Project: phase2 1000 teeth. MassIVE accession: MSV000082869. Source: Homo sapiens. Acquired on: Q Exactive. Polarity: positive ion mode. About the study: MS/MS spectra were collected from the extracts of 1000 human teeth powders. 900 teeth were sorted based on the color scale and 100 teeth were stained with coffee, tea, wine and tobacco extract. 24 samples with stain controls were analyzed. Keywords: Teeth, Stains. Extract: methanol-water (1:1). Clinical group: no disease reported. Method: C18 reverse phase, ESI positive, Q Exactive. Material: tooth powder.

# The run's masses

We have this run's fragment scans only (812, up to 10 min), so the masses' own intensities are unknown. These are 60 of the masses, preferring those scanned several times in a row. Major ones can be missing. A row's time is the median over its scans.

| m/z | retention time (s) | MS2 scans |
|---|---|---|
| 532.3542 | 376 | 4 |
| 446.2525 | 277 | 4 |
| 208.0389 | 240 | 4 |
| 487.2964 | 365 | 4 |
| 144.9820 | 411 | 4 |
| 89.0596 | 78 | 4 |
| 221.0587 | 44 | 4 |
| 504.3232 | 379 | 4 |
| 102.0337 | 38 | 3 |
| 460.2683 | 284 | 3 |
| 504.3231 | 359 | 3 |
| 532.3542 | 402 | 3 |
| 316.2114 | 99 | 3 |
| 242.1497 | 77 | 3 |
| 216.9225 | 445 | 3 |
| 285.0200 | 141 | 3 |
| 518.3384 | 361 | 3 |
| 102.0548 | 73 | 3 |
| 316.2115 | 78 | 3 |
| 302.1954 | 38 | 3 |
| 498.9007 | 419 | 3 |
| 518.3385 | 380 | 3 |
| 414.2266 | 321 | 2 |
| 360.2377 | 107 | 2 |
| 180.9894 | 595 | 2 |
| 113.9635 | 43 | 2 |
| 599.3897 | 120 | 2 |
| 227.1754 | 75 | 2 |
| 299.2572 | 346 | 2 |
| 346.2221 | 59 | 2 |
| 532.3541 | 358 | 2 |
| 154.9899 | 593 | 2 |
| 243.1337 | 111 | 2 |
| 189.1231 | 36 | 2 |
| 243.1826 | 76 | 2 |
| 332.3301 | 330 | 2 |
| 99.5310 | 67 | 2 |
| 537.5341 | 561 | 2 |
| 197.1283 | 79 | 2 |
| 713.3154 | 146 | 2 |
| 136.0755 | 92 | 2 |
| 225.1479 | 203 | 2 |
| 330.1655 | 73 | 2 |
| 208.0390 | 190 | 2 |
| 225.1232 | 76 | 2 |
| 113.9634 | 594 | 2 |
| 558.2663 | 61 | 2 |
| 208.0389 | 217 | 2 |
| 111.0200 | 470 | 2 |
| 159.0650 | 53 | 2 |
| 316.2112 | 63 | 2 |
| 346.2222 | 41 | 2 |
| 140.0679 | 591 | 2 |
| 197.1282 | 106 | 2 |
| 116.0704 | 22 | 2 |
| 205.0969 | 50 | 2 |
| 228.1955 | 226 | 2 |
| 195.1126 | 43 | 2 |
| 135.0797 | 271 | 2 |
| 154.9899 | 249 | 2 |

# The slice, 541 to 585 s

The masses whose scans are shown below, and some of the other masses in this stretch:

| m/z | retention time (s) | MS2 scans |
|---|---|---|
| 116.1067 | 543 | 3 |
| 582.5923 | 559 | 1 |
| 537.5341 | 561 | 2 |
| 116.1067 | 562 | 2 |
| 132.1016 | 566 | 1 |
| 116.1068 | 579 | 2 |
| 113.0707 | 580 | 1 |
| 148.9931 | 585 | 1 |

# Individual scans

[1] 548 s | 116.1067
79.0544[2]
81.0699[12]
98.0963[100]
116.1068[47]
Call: Composition C6H14NO+; not identified further. (p = 1.00).
Assigned peaks: 116.1068 = C6H14NO+ (precursor); 98.0963 = C6H12N+ (H2O lost); 81.0699 = C6H9+ (H2O + NH3 lost)

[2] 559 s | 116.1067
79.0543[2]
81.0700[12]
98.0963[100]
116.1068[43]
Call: Composition C6H14NO+; not identified further. (p = 1.00).
Assigned peaks: 116.1068 = C6H14NO+ (precursor); 98.0963 = C6H12N+ (H2O lost); 81.0700 = C6H9+ (H2O + NH3 lost)

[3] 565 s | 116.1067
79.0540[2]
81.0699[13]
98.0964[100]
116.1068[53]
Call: Composition C6H14NO+; not identified further. (p = 1.00).
Assigned peaks: 116.1068 = C6H14NO+ (precursor); 98.0964 = C6H12N+ (H2O lost); 81.0699 = C6H9+ (H2O + NH3 lost)

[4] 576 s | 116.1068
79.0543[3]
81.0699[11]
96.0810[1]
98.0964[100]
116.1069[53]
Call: Composition C6H14NO+; not identified further. (p = 1.00).
Assigned peaks: 116.1069 = C6H14NO+ (precursor); 98.0964 = C6H12N+ (H2O lost); 81.0699 = C6H9+ (H2O + NH3 lost)

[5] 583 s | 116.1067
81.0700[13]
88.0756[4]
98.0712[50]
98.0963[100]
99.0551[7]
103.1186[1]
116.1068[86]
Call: Composition C6H14NO+; not identified further. (p = 1.00).
Assigned peaks: 116.1068 = C6H14NO+ (precursor); 98.0963 = C6H12N+ (H2O lost); 81.0700 = C6H9+ (H2O + NH3 lost)

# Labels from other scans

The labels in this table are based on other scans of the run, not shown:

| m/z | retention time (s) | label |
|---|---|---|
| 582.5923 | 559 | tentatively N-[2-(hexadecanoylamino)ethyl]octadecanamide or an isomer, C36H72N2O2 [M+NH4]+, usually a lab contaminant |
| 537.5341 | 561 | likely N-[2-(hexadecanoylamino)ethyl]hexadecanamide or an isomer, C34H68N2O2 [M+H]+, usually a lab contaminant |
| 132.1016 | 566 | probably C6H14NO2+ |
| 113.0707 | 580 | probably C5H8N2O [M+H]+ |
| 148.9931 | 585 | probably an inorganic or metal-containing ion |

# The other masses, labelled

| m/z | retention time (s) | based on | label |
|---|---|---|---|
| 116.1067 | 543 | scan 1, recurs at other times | C6H14NO+ (perhaps background, or a peak's tail) |
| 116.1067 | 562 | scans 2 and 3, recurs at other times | C6H14NO+ (perhaps background, or a peak's tail) |
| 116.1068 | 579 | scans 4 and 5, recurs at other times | C6H14NO+ (perhaps background, or a peak's tail) |